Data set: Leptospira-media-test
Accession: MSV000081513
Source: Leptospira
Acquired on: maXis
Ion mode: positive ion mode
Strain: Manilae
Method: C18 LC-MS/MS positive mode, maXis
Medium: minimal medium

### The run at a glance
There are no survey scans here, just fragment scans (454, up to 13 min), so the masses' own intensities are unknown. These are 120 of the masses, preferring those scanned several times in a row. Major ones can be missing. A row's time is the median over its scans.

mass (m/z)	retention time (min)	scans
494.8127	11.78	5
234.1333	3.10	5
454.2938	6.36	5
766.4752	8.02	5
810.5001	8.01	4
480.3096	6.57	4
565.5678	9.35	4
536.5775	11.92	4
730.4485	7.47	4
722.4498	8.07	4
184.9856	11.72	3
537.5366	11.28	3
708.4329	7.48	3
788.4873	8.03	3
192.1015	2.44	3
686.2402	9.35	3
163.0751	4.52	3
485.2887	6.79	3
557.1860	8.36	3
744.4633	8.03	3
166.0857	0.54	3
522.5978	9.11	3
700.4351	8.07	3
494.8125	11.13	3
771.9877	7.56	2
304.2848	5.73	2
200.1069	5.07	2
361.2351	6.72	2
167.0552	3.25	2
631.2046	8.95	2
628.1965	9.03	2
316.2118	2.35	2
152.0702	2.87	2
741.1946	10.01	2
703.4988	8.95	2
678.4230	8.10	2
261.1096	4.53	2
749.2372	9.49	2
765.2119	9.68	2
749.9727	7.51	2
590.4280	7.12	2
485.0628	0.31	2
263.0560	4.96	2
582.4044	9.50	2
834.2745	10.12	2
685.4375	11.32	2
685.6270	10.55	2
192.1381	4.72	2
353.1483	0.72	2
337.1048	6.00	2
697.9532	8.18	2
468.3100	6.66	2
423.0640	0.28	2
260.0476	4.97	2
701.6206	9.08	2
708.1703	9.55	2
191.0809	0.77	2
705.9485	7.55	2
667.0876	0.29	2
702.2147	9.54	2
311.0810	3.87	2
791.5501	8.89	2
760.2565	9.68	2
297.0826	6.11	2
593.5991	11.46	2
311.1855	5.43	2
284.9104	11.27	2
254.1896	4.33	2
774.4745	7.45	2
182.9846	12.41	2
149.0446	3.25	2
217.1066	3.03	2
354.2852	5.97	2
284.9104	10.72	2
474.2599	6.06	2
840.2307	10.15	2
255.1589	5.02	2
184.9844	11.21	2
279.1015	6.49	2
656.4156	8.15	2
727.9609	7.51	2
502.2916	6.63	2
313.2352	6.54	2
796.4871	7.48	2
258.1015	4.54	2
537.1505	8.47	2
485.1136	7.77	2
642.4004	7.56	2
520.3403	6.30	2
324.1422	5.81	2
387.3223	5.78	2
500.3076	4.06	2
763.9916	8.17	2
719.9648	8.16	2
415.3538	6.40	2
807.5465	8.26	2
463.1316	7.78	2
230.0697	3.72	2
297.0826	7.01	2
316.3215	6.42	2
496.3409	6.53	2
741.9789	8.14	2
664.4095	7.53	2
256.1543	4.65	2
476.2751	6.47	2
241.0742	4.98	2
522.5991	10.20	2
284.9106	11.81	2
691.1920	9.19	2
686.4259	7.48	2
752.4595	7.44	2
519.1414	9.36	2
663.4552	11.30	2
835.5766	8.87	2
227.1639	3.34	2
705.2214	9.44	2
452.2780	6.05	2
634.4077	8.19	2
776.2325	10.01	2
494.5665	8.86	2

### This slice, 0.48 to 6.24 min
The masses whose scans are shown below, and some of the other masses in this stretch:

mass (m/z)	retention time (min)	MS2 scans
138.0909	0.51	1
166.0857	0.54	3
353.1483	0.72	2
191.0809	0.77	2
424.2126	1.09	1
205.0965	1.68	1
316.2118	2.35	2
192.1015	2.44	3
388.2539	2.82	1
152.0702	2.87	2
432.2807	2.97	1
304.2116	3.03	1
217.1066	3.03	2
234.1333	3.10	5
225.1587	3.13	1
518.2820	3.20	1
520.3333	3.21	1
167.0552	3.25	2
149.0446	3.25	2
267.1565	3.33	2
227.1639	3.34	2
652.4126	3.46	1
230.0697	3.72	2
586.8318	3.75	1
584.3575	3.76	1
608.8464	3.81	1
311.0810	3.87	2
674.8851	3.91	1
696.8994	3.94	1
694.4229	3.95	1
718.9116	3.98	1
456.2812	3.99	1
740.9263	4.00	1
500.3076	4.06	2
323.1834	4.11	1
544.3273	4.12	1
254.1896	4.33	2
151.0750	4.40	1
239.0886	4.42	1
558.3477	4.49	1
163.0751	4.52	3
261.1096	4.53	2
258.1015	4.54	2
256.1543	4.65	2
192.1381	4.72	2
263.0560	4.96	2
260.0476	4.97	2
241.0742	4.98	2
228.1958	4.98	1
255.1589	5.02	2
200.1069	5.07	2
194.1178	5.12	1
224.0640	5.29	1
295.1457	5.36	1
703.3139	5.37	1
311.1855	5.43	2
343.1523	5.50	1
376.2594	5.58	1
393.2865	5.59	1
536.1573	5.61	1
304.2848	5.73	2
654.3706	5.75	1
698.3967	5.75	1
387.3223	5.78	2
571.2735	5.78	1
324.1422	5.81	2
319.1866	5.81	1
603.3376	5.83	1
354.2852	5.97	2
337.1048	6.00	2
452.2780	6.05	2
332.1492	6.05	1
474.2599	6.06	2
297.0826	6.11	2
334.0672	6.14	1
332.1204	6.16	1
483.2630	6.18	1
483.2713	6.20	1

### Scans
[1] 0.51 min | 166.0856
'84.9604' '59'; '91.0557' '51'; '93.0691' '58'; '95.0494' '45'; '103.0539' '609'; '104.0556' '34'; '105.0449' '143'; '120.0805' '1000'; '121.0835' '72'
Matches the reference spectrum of Phenylalanine. Formula C9H11NO2, ion [M+H]+, structure NC(Cc1ccccc1)C(=O)O. Class: Organic acids and derivatives / Carboxylic acids and derivatives.
Annotated peaks:
- 93.0691 = C7H9+ (piece *Cc1ccccc1)
- 95.0494 = C6H7O+ (loss of C3H5NO)
- 103.0539 = C8H7+ (loss of CH5NO2)
- 120.0805 = C8H10N+ phenylalanine immonium

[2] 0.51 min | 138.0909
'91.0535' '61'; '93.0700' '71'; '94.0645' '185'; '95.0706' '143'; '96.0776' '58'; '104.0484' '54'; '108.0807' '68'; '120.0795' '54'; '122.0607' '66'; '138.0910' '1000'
Ion C8H12NO+, likely [M+H]+ of C8H11NO; structure open. Confidence 0.93. Likely class: Pyridines and derivatives.
Chance of each structure for C8H11NO [M+H]+:
- 2-(4-aminophenyl)ethanol, Nc1ccc(CCO)cc1 (0.25)
- 2,4,6-trimethylpyridin-3-ol, Cc1cc(C)c(O)c(C)n1 (0.05)
- 1,2,3-trimethylpyridin-4-one, Cc1c(C)n(C)ccc1=O (0.03)
- none of these (0.67)
Annotated peaks:
- 91.0535 = C7H7+ (loss of CH5NO)
- 93.0700 = C7H9+ (loss of CH3NO)
- 94.0645 = C6H8N+ (loss of C2H4O)
- 104.0484 = C7H6N+
- 108.0807 = C7H10N+ (loss of CH2O)
- 120.0795 = C8H10N+ (loss of H2O)
- 122.0607 = C7H8NO+ (loss of CH4)
- 138.0910 = C8H12NO+ precursor

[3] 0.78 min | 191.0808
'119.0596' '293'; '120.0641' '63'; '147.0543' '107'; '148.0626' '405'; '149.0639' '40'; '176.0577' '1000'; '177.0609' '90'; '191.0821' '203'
Ion C10H11N2O2+, likely [M+H]+ of C10H10N2O2; structure open. Confidence 0.97.
Annotated peaks:
- 119.0596 = C7H7N2+ (loss of C3H4O2)
- 147.0543 = C8H7N2O+ (loss of C2H4O)
- 191.0821 = C10H11N2O2+ precursor

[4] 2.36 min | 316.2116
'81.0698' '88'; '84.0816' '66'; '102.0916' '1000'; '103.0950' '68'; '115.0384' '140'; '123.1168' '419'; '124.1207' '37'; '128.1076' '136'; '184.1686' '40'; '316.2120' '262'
Ion C16H30NO5+, likely [M+H]+ of C16H29NO5; structure open. Confidence 0.91. Likely class: Fatty Acyls.
Chance of each structure for C16H29NO5 [M+H]+:
- COC(=O)CCC(=O)OCCN1C(C)(C)CC(O)CC1(C)C (0.11)
- CC1(C)CC(OC(=O)CCCC(=O)O)CC(C)(C)N1CCO (in silico) (0.03)
- COC(=O)CCC(=O)OC1CC(C)(C)N(CCO)C(C)(C)C1 (in silico) (0.03)
- none of these (0.83)
Annotated peaks:
- 81.0698 = C6H9+
- 84.0816 = C5H10N+
- 102.0916 = C5H12NO+
- 115.0384 = C5H7O3+
- 123.1168 = C9H15+
- 128.1076 = C7H14NO+
- 316.2120 = C16H30NO5+ precursor

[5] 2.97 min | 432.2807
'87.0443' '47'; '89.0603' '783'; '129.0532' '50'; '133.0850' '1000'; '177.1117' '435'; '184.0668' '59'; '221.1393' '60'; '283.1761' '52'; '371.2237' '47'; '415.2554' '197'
[M+NH4]+ of C18H38O10, probably Nonaethylene glycol, OCCOCCOCCOCCOCCOCCOCCOCCOCCO. Confidence 0.87. Likely class: Organooxygen compounds.
Chance of each structure for C18H38O10 [M+NH4]+:
- Nonaethylene glycol, OCCOCCOCCOCCOCCOCCOCCOCCOCCO (0.87)
- none of these (0.13)
Annotated peaks:
- 87.0443 = C4H7O2+
- 89.0603 = C4H9O2+ (piece *CCOCCO)
- 129.0532 = C6H9O3+
- 133.0850 = C6H13O3+ (piece *CCOCCOCCO)
- 177.1117 = C8H17O4+ (piece *CCOCCOCCOCCO)
- 221.1393 = C10H21O5+ (piece *CCOCCOCCOCCOCCO)
- 283.1761 = C12H27O7+ (piece *OCCOCCOCCOCCOCCOCCO)
- 371.2237 = C16H35O9+ (piece *OCCOCCOCCOCCOCCOCCOCCOCCO)
- 415.2554 = C18H39O10+ (loss of NH3)

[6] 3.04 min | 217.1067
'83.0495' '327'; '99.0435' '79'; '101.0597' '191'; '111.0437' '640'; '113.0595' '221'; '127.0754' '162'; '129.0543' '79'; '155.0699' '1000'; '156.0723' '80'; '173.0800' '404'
The ion is C10H17O5+. Confidence 0.99.
Annotated peaks:
- 83.0495 = C5H7O+
- 99.0435 = C5H7O2+
- 101.0597 = C5H9O2+
- 111.0437 = C6H7O2+
- 113.0595 = C6H9O2+
- 127.0754 = C7H11O2+ (loss of C3H6O3)
- 129.0543 = C6H9O3+ (loss of C4H8O2)
- 155.0699 = C8H11O3+ (loss of C2H6O2)
- 173.0800 = C8H13O4+ (loss of C2H4O)

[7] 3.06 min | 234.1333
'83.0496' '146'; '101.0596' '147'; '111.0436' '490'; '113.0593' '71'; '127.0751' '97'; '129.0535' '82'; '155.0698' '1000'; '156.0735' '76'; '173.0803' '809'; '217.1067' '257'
The ion is C10H20NO5+. Confidence 1.00.
Annotated peaks:
- 83.0496 = C5H7O+
- 101.0596 = C5H9O2+
- 111.0436 = C6H7O2+
- 113.0593 = C6H9O2+
- 127.0751 = C7H11O2+
- 129.0535 = C6H9O3+
- 155.0698 = C8H11O3+
- 173.0803 = C8H13O4+ (loss of C2H7NO)
- 217.1067 = C10H17O5+ (loss of NH3)

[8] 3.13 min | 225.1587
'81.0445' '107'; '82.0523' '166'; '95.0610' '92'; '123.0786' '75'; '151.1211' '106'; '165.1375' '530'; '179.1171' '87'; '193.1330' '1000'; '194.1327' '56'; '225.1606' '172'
Ion C12H21N2O2+, likely [M+H]+ of C12H20N2O2; structure open. Confidence 0.89.
Chance of each structure for C12H20N2O2 [M+H]+:
- COC(=O)CCCCCCCc1cnc[nH]1 (in silico) (0.14)
- none of these (0.86)
Annotated peaks:
- 81.0445 = C4H5N2+
- 95.0610 = C5H7N2+
- 165.1375 = C10H17N2+ (loss of C2H4O2)
- 179.1171 = C10H15N2O+ (loss of C2H6O)
- 193.1330 = C11H17N2O+ (loss of CH4O)
- 225.1606 = C12H21N2O2+ precursor

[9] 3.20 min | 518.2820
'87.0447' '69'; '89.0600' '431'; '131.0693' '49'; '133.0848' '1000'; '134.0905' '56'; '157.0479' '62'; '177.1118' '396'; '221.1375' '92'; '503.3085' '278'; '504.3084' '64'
Small ions: 89.0600 C4H9O2+, 87.0447 C4H7O2+. Commonly read as 89.0600 (polyethylene glycol unit), though other structures fit.

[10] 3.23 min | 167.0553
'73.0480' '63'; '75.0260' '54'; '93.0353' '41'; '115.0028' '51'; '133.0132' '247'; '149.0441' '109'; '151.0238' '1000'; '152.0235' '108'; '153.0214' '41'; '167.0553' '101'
Precursor loses H2O to 149.0441. Candidate ion formulas, none certain: C6H7N4O2+, score 0.10.

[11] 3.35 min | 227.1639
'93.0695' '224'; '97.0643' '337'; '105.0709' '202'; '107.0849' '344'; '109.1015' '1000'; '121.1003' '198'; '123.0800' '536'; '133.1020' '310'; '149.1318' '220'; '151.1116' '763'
The ion is C13H23O3+. Confidence 1.00.
Annotated peaks:
- 93.0695 = C7H9+
- 97.0643 = C6H9O+
- 105.0709 = C8H9+
- 107.0849 = C8H11+
- 109.1015 = C8H13+
- 121.1003 = C9H13+
- 123.0800 = C8H11O+
- 133.1020 = C10H13+
- 149.1318 = C11H17+ (loss of C2H6O3)
- 151.1116 = C10H15O+ (loss of C3H8O2)

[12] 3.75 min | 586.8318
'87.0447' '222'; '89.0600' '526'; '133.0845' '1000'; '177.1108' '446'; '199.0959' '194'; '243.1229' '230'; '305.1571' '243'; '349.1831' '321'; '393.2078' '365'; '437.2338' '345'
Small ions: 89.0600 C4H9O2+, 87.0447 C4H7O2+. Commonly read as 89.0600 (polyethylene glycol unit), though other structures fit.

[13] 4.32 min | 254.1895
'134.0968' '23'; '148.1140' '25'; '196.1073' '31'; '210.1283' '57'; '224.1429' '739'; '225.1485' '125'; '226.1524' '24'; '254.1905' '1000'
The ion is C18H24N+. Confidence 1.00.
Annotated peaks:
- 210.1283 = C15H16N+ (loss of C3H8)
- 224.1429 = C16H18N+ (loss of C2H6)
- 254.1905 = C18H24N+ precursor

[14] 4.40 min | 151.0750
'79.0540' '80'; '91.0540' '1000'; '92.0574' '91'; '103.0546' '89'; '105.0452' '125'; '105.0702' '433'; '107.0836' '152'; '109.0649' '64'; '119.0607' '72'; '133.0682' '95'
Ion C9H11O2+, likely [M+H]+ of C9H10O2; structure open. Confidence 0.96. Likely class: Benzene and substituted derivatives.
Chance of each structure for C9H10O2 [M+H]+:
- 3,5-dimethylbenzoic acid, Cc1cc(C)cc(C(=O)O)c1 (0.12)
- 3,4-Dimethylbenzoic acid, Cc1ccc(C(=O)O)cc1C (0.05)
- 2,4-dimethylbenzoic acid, Cc1ccc(C(=O)O)c(C)c1 (0.04)
- none of these (0.79)
Annotated peaks:
- 79.0540 = C6H7+ (loss of C3H4O2)
- 91.0540 = C7H7+ (loss of C2H4O2)
- 103.0546 = C8H7+ (loss of CH4O2)
- 105.0702 = C8H9+ (loss of CH2O2)
- 109.0649 = C7H9O+ (loss of C2H2O)

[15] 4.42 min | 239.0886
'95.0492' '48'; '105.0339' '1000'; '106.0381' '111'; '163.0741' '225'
No confident match or formula.

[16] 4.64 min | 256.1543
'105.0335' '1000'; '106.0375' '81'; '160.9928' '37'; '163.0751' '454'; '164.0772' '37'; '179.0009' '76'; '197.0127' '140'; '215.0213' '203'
Ion C13H22NO4+, likely [M+NH4]+ of C13H18O4; structure open. Confidence 0.77. Likely class: Benzene and substituted derivatives.
Annotated peaks:
- 105.0335 = C7H5O+
- 163.0751 = C10H11O2+

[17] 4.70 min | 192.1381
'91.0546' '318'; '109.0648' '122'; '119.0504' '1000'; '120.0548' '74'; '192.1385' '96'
Neutral formula C12H17NO ([M+H]+); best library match DEET, SMILES CCN(CC)C(=O)c1cccc(C)c1. Class: Benzenoids / Benzene and substituted derivatives.
Annotated peaks:
- 91.0546 = C7H7+ (piece *c1cccc(C)c1)
- 109.0648 = C7H9O+ (loss of C5H9N)
- 119.0504 = C8H7O+ (piece *C(=O)c1cccc(C)c1)
- 192.1385 = C12H18NO+ precursor

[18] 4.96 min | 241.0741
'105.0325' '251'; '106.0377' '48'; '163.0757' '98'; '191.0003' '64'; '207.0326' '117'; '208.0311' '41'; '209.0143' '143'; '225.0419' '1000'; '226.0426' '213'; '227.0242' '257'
Likely siloxane background ion. Confidence 0.95.

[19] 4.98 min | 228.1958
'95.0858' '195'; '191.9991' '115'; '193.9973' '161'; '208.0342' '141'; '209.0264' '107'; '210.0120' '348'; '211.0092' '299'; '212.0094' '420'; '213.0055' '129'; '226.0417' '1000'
Best ion formula, uncertain: C13H26NO2+. This spectrum alone may not be enough to confirm it.

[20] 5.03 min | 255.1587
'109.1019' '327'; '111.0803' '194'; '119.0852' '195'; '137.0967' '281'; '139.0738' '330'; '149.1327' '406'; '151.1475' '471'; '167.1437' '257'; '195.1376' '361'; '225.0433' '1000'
Best ion formula, uncertain: C14H23O4+. Confidence 0.55.
Annotated peaks:
- 109.1019 = C8H13+
- 111.0803 = C7H11O+
- 119.0852 = C9H11+
- 137.0967 = C9H13O+
- 139.0738 = C8H11O2+
- 149.1327 = C11H17+
- 151.1475 = C11H19+
- 167.1437 = C11H19O+ (loss of C3H4O3)
- 195.1376 = C12H19O2+ (loss of C2H4O2)

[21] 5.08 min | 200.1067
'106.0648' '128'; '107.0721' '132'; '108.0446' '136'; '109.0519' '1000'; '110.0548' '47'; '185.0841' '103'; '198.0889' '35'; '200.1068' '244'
Tentatively 3-(4-methylanilino)phenol, Cc1ccc(Nc2cccc(O)c2)cc1 or a related isomer (C13H13NO, [M+H]+). Confidence 0.50. Likely class: Benzene and substituted derivatives.
Annotated peaks:
- 106.0648 = C7H8N+ (loss of C6H6O)
- 108.0446 = C6H6NO+ (loss of C7H8)
- 200.1068 = C13H14NO+ precursor

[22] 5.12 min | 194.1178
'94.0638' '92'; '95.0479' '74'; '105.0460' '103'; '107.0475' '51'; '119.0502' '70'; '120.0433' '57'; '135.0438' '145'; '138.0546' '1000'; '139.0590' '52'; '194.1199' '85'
Ion C11H16NO2+, likely [M+H]+ of C11H15NO2; structure open. Confidence 0.97. Likely class: Benzene and substituted derivatives.
Chance of each structure for C11H15NO2 [M+H]+:
- Butyl 4-aminobenzoate, CCCCOC(=O)c1ccc(N)cc1 (0.19)
- Isobutamben, CC(C)COC(=O)c1ccc(N)cc1 (0.12)
- none of these (0.69)
Annotated peaks:
- 94.0638 = C6H8N+
- 95.0479 = C6H7O+ (loss of C5H9NO)
- 119.0502 = C8H7O+ (loss of C3H9NO)
- 120.0433 = C7H6NO+ (loss of C4H10O)
- 135.0438 = C8H7O2+ (loss of C3H9N)
- 138.0546 = C7H8NO2+ (loss of C4H8)

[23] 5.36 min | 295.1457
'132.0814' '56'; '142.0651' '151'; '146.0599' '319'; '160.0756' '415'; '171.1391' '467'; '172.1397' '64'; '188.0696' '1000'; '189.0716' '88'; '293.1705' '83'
Ion C18H19N2O2+, likely [M+H]+ of C18H18N2O2; structure open. Confidence 0.95.
Annotated peaks:
- 132.0814 = C9H10N+
- 142.0651 = C10H8N+
- 146.0599 = C9H8NO+
- 160.0756 = C10H10NO+
- 188.0696 = C11H10NO2+

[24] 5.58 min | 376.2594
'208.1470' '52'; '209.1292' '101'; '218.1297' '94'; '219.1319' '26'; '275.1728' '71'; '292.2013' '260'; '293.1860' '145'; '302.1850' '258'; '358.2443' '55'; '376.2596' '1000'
[M+H]+ of C21H33N3O3; best candidate, uncertain: CC(C)(C)C(=O)Nc1cc(NC(=O)C(C)(C)C)cc(NC(=O)C(C)(C)C)c1. Confidence 0.69. Likely class: Benzene and substituted derivatives.
Chance of each structure for C21H33N3O3 [M+H]+:
- CC(C)(C)C(=O)Nc1cc(NC(=O)C(C)(C)C)cc(NC(=O)C(C)(C)C)c1 (0.69)
- none of these (0.31)
Annotated peaks:
- 209.1292 = C11H17N2O2+
- 218.1297 = C12H16N3O+
- 275.1728 = C16H23N2O2+
- 292.2013 = C16H26N3O2+ (loss of C5H8O)
- 293.1860 = C16H25N2O3+ (loss of C5H9N)
- 302.1850 = C17H24N3O2+ (loss of C4H10O)
- 376.2596 = C21H34N3O3+ precursor

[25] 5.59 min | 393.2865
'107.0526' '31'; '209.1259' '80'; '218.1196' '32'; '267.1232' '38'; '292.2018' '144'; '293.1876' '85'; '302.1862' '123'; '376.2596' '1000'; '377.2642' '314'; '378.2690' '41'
Comes out with scan 24, and together they fit one molecule, C21H33N3O3, as [M+H]+ there and [M+NH4]+ here. [M+NH4]+ of C21H33N3O3; best candidate, uncertain: CC(C)(C)C(=O)Nc1cc(NC(=O)C(C)(C)C)cc(NC(=O)C(C)(C)C)c1. Confidence 0.67. Likely class: Benzene and substituted derivatives.
Chance of each structure for C21H33N3O3 [M+NH4]+:
- CC(C)(C)C(=O)Nc1cc(NC(=O)C(C)(C)C)cc(NC(=O)C(C)(C)C)c1 (0.67)
- N-[3,5-bis(2-methylbutanoylamino)phenyl]-2-methylbutanamide, CCC(C)C(=O)Nc1cc(NC(=O)C(C)CC)cc(NC(=O)C(C)CC)c1 (0.05)
- none of these (0.28)
Annotated peaks:
- 292.2018 = C16H26N3O2+
- 293.1876 = C16H25N2O3+
- 376.2596 = C21H34N3O3+ (loss of NH3)

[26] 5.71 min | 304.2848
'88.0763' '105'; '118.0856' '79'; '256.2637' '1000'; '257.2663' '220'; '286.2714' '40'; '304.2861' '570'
Tentatively N,N-bis(2-hydroxyethyl)tridecan-1-amine oxide, CCCCCCCCCCCCC[N+]([O-])(CCO)CCO or a related isomer (C17H37NO3, [M+H]+). Confidence 0.68. Likely class: Organonitrogen compounds.
Annotated peaks:
- 88.0763 = C4H10NO+
- 118.0856 = C5H12NO2+
- 256.2637 = C16H34NO+ (loss of CH4O2)
- 304.2861 = C17H38NO3+ precursor

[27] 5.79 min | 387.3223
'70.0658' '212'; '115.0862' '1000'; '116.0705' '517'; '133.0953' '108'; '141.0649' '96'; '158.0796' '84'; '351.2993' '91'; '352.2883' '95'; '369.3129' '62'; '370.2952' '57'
Tentatively 3-hydroxyhexadecanoyl ornithine, CCCCCCCCCCCCCC(O)CC(=O)NC(CCCN)C(=O)O or a related isomer (C21H42N2O4, [M+H]+). Confidence 0.60. Likely class: Carboxylic acids and derivatives.
Annotated peaks:
- 70.0658 = C4H8N+
- 115.0862 = C5H11N2O+
- 116.0705 = C5H10NO2+
- 141.0649 = C6H9N2O2+
- 158.0796 = C7H12NO3+
- 351.2993 = C21H39N2O2+ (loss of 2 H2O)
- 369.3129 = C21H41N2O3+ (loss of H2O)
- 370.2952 = C21H40NO4+ (loss of NH3)

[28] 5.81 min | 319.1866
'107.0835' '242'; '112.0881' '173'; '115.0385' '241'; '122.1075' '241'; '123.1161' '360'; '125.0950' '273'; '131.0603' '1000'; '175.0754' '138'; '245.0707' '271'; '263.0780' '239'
Ion C14H27N2O6+, likely [M+NH4]+ of C14H23NO6; structure open. Confidence 0.90. Likely class: Fatty Acyls. Another ion of the same compound would help confirm this.
Annotated peaks:
- 115.0385 = C5H7O3+
- 123.1161 = C9H15+
- 125.0950 = C8H13O+
- 131.0603 = C8H7N2+
- 175.0754 = C11H11O2+

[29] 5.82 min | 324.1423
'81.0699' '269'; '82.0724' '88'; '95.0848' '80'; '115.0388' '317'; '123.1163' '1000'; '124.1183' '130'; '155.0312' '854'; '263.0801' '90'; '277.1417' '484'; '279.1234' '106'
Appears at about the same time as scan 28, and the two masses fit one molecule, C14H23NO6, as [M+NH4]+ there and [M+Na]+ here. The ion is then C14H23NNaO6+.
Annotated peaks:
- 81.0699 = C6H9+
- 95.0848 = C7H11+
- 115.0388 = C5H7O3+
- 123.1163 = C9H15+
- 155.0312 = C5H8NaO4+

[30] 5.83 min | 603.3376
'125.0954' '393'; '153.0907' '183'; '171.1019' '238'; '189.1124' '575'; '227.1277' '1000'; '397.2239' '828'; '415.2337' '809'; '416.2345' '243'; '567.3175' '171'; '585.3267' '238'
Best ion formula, uncertain: C30H51O12+.
Annotated peaks:
- 125.0954 = C8H13O+
- 153.0907 = C9H13O2+
- 171.1019 = C9H15O3+
- 189.1124 = C9H17O4+
- 227.1277 = C12H19O4+
- 397.2239 = C21H33O7+
- 415.2337 = C21H35O8+
- 567.3175 = C30H47O10+ (loss of 2 H2O)
- 585.3267 = C30H49O11+ (loss of H2O)

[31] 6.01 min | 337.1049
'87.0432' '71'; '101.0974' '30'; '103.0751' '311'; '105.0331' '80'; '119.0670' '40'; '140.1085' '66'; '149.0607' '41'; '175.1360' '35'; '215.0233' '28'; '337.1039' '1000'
[M+Na]+ of C18H18O5; best candidate, uncertain: Diethylene glycol dibenzoate, O=C(OCCOCCOC(=O)c1ccccc1)c1ccccc1. Confidence 0.62.
Chance of each structure for C18H18O5 [M+Na]+:
- Diethylene glycol dibenzoate, O=C(OCCOCCOC(=O)c1ccccc1)c1ccccc1 (0.62)
- none of these (0.38)
Annotated peaks:
- 87.0432 = C4H7O2+
- 101.0974 = C6H13O+
- 103.0751 = C5H11O2+
- 105.0331 = C7H5O+
- 149.0607 = C9H9O2+
- 337.1039 = C18H18NaO5+ precursor

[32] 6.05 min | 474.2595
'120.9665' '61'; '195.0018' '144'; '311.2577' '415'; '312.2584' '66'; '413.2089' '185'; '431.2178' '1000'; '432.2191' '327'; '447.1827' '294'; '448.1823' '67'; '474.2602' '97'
A weak lead: LPE 16:1, C21H42NO7P, [M+Na]+. Confidence 0.52.
Annotated peaks:
- 195.0018 = C3H9NaO6P+
- 413.2089 = C19H35NaO6P+ (loss of C2H7NO)
- 431.2178 = C19H37NaO7P+ (loss of C2H5N)
- 474.2602 = C21H42NNaO7P+ precursor

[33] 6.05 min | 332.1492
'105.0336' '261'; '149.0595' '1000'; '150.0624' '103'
Appears at about the same time as scan 31, and together they fit one molecule, C18H18O5, as [M+Na]+ there and [M+NH4]+ here. Best structure, with high confidence: Diethylene glycol dibenzoate, O=C(OCCOCCOC(=O)c1ccccc1)c1ccccc1 (C18H18O5, [M+NH4]+). Confidence 0.97. Likely class: Benzene and substituted derivatives.
Chance of each structure for C18H18O5 [M+NH4]+:
- Diethylene glycol dibenzoate, O=C(OCCOCCOC(=O)c1ccccc1)c1ccccc1 (0.97)
- none of these (0.03)
Annotated peaks:
- 105.0336 = C7H5O+ benzoyl
- 149.0595 = C9H9O2+ (piece *CCOC(=O)c1ccccc1)

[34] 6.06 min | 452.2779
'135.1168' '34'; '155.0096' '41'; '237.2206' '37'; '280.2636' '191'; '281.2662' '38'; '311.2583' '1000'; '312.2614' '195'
Appears at about the same time as scan 32, and the two masses fit one molecule, C21H42NO7P, as [M+Na]+ there and [M+H]+ here. Lipid: LPE 16:1 (C21H42NO7P, [M+H]+).
Annotated peaks:
- 155.0096 = C3H8O5P+
- 280.2636 = C18H34NO+
- 311.2583 = C19H35O3+

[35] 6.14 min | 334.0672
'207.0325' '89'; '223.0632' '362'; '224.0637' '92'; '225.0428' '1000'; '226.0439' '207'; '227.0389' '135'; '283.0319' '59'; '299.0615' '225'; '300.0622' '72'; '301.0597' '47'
Likely siloxane background ion. Confidence 0.95.

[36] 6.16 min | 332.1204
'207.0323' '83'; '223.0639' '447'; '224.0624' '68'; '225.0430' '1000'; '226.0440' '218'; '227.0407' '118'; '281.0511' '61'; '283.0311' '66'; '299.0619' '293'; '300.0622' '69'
Likely siloxane background ion. Confidence 0.95.

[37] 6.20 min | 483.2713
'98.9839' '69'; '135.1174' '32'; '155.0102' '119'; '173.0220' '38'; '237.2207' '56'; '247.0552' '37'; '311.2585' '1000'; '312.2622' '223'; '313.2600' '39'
A weak lead: LPG 16:1, C22H43O9P, [M+H]+. Confidence 0.52.
Annotated peaks:
- 98.9839 = H4O4P+
- 155.0102 = C3H8O5P+
- 237.2207 = C16H29O+
- 311.2585 = C19H35O3+

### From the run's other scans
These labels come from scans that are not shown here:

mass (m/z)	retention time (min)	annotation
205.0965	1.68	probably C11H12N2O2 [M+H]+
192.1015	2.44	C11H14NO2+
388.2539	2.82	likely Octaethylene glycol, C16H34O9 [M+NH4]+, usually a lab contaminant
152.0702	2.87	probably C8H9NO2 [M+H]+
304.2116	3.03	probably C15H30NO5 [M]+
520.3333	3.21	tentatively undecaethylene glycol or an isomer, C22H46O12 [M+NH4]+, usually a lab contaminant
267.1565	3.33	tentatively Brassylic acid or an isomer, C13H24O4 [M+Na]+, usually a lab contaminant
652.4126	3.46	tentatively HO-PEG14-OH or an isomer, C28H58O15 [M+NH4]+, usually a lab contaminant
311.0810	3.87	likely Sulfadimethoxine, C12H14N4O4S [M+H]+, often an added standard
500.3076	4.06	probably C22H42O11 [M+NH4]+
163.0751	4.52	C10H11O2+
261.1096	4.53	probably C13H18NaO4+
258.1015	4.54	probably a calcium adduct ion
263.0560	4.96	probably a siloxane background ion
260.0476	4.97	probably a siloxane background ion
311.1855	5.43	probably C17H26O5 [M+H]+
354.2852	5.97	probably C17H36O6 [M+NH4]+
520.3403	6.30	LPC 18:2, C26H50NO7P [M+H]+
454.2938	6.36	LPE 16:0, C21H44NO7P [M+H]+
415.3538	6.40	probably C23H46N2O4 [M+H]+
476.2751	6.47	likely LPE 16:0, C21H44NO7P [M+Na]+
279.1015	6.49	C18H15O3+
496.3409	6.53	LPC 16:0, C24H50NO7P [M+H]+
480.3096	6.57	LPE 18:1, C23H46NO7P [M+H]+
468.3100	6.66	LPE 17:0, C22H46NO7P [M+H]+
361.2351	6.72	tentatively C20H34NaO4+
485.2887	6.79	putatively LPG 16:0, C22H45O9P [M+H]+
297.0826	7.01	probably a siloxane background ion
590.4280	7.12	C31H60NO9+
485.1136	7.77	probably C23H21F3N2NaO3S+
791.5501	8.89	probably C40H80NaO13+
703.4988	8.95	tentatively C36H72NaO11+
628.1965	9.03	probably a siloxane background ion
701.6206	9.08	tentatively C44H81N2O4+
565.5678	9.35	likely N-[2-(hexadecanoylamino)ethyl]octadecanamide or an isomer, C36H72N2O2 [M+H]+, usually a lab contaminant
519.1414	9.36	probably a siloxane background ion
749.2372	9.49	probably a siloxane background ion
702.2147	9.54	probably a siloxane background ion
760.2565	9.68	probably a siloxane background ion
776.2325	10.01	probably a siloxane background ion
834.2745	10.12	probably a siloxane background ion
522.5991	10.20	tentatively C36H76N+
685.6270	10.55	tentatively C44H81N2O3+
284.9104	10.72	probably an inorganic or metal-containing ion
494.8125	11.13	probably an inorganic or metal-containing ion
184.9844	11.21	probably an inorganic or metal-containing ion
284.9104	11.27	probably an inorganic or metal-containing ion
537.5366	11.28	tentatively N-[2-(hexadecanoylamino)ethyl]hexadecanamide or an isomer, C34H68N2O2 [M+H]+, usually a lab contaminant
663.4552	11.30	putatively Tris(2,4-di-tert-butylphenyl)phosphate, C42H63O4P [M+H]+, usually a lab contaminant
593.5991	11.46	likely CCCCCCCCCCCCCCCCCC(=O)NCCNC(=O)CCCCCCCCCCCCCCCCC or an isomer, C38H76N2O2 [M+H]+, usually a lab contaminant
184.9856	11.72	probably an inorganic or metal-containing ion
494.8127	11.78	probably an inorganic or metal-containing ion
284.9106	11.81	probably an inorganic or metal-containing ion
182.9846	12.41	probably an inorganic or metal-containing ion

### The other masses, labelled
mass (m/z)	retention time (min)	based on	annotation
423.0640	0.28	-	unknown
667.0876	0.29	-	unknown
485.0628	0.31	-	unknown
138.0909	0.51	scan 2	probably C8H11NO [M+H]+
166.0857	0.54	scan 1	putatively Phenylalanine, C9H11NO2 [M+H]+
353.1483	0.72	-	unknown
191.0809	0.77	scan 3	probably C10H10N2O2 [M+H]+
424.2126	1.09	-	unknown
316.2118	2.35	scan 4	probably C16H29NO5 [M+H]+
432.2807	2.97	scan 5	likely Nonaethylene glycol, C18H38O10 [M+NH4]+, usually a lab contaminant
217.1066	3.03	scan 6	C10H17O5+
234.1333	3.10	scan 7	C10H20NO5+
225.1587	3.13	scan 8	probably C12H20N2O2 [M+H]+
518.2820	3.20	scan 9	unknown
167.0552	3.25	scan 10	unknown
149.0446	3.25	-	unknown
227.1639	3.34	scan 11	C13H23O3+
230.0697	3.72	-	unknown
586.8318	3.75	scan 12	unknown
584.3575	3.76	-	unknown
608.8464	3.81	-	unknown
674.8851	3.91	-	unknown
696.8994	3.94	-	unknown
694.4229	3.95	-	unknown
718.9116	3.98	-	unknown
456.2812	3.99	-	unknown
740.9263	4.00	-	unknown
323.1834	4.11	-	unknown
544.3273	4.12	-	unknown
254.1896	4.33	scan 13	C18H24N+
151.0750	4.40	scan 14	probably C9H10O2 [M+H]+
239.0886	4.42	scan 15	unknown
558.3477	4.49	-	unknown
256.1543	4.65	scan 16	probably C13H18O4 [M+NH4]+
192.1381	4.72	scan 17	putatively DEET, C12H17NO [M+H]+
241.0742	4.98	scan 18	probably a siloxane background ion
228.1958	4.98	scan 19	tentatively C13H26NO2+
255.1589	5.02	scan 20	tentatively C14H23O4+
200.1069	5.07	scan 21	tentatively 3-(4-methylanilino)phenol or an isomer, C13H13NO [M+H]+
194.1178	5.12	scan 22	probably C11H15NO2 [M+H]+
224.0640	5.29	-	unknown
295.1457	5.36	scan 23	probably C18H18N2O2 [M+H]+
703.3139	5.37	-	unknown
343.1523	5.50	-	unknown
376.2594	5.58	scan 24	tentatively CC(C)(C)C(=O)Nc1cc(NC(=O)C(C)(C)C)cc(NC(=O)C(C)(C)C)c1, C21H33N3O3 [M+H]+, usually a lab contaminant
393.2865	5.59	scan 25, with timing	probably [M+NH4]+ of the molecule that gives 376.2594 (C21H33N3O3), usually a lab contaminant
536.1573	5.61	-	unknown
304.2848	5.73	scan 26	tentatively N,N-bis(2-hydroxyethyl)tridecan-1-amine oxide or an isomer, C17H37NO3 [M+H]+, usually a lab contaminant
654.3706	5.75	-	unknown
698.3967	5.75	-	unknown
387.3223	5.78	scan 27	tentatively 3-hydroxyhexadecanoyl ornithine or an isomer, C21H42N2O4 [M+H]+
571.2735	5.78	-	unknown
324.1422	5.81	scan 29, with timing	probably [M+Na]+ of the molecule that gives 319.1866 (C14H23NO6)
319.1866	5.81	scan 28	probably C14H23NO6 [M+NH4]+
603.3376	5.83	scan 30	tentatively C30H51O12+
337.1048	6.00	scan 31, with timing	probably [M+Na]+ of the molecule that gives 332.1492 (Diethylene glycol dibenzoate), usually a lab contaminant
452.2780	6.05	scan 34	LPE 16:1, C21H42NO7P [M+H]+
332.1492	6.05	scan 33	Diethylene glycol dibenzoate, C18H18O5 [M+NH4]+, usually a lab contaminant
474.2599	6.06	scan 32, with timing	probably [M+Na]+ of the molecule that gives 452.2780 (LPE 16:1)
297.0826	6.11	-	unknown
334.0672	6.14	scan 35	probably a siloxane background ion
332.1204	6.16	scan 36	probably a siloxane background ion
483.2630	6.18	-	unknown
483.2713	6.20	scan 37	tentatively LPG 16:1, C22H43O9P [M+H]+
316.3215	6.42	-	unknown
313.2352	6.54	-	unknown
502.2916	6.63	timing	probably [M+Na]+ of the molecule that gives 480.3096 (LPE 18:1)
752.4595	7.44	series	likely an ethoxylated polymer, in a series with steps of C2H4O
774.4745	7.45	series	likely an ethoxylated polymer, in a series with steps of C2H4O
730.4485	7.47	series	likely an ethoxylated polymer, in a series with steps of C2H4O
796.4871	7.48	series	likely an ethoxylated polymer, in a series with steps of C2H4O
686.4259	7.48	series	likely an ethoxylated polymer, in a series with steps of C2H4O
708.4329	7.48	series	likely an ethoxylated polymer, in a series with steps of C2H4O
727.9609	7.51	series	likely an ethoxylated polymer, in a series with steps of C2H4O
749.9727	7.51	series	likely an ethoxylated polymer, in a series with steps of C2H4O
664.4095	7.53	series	likely an ethoxylated polymer, in a series with steps of C2H4O
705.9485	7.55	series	likely an ethoxylated polymer, in a series with steps of C2H4O
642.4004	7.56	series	likely an ethoxylated polymer, in a series with steps of C2H4O
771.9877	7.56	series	likely an ethoxylated polymer, in a series with steps of C2H4O
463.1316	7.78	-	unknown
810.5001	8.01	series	likely an ethoxylated polymer, in a series with steps of C2H4O
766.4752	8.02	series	likely an ethoxylated polymer, in a series with steps of C2H4O
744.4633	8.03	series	likely an ethoxylated polymer, in a series with steps of C2H4O
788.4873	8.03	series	likely an ethoxylated polymer, in a series with steps of C2H4O
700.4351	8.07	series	likely an ethoxylated polymer, in a series with steps of C2H4O
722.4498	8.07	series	likely an ethoxylated polymer, in a series with steps of C2H4O
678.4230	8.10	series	likely an ethoxylated polymer, in a series with steps of C2H4O
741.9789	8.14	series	likely an ethoxylated polymer, in a series with steps of C2H4O
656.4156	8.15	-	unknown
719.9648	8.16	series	likely an ethoxylated polymer, in a series with steps of C2H4O
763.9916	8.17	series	likely an ethoxylated polymer, in a series with steps of C2H4O
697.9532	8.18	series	likely an ethoxylated polymer, in a series with steps of C2H4O
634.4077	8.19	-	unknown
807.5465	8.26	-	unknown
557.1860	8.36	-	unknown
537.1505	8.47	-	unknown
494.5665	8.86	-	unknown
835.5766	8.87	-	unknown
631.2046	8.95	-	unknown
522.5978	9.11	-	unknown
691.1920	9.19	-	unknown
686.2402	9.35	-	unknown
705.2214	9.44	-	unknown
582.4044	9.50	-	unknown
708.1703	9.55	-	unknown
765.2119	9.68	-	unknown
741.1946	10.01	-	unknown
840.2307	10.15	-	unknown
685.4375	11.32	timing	probably [M+Na]+ of the molecule that gives 663.4552 (putatively Tris(2,4-di-tert-butylphenyl)phosphate), usually a lab contaminant
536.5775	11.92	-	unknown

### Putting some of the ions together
- At 5.58 min, 2 masses probably come from one molecule, tentatively CC(C)(C)C(=O)Nc1cc(NC(=O)C(C)(C)C)cc(NC(=O)C(C)(C)C)c1 (C21H33N3O3), usually a lab contaminant: 376.2594 [M+H]+ and 393.2865 [M+NH4]+.
- At 5.81 min, 2 masses probably come from one molecule, C14H23NO6: 319.1866 [M+NH4]+ and 324.1422 [M+Na]+.
- At 6.05 min, 2 masses probably come from one molecule, LPE 16:1 (C21H42NO7P): 452.2780 [M+H]+ and 474.2599 [M+Na]+.
- At 6.05 min, 2 masses probably come from one molecule, Diethylene glycol dibenzoate (C18H18O5), usually a lab contaminant: 332.1492 [M+NH4]+ and 337.1048 [M+Na]+.
- At 6.57 min, 2 masses probably come from one molecule, LPE 18:1 (C23H46NO7P): 480.3096 [M+H]+ and 502.2916 [M+Na]+.
- At 11.30 min, 2 masses probably come from one molecule, putatively Tris(2,4-di-tert-butylphenyl)phosphate (C42H63O4P), usually a lab contaminant: 663.4552 [M+H]+ and 685.4375 [M+Na]+.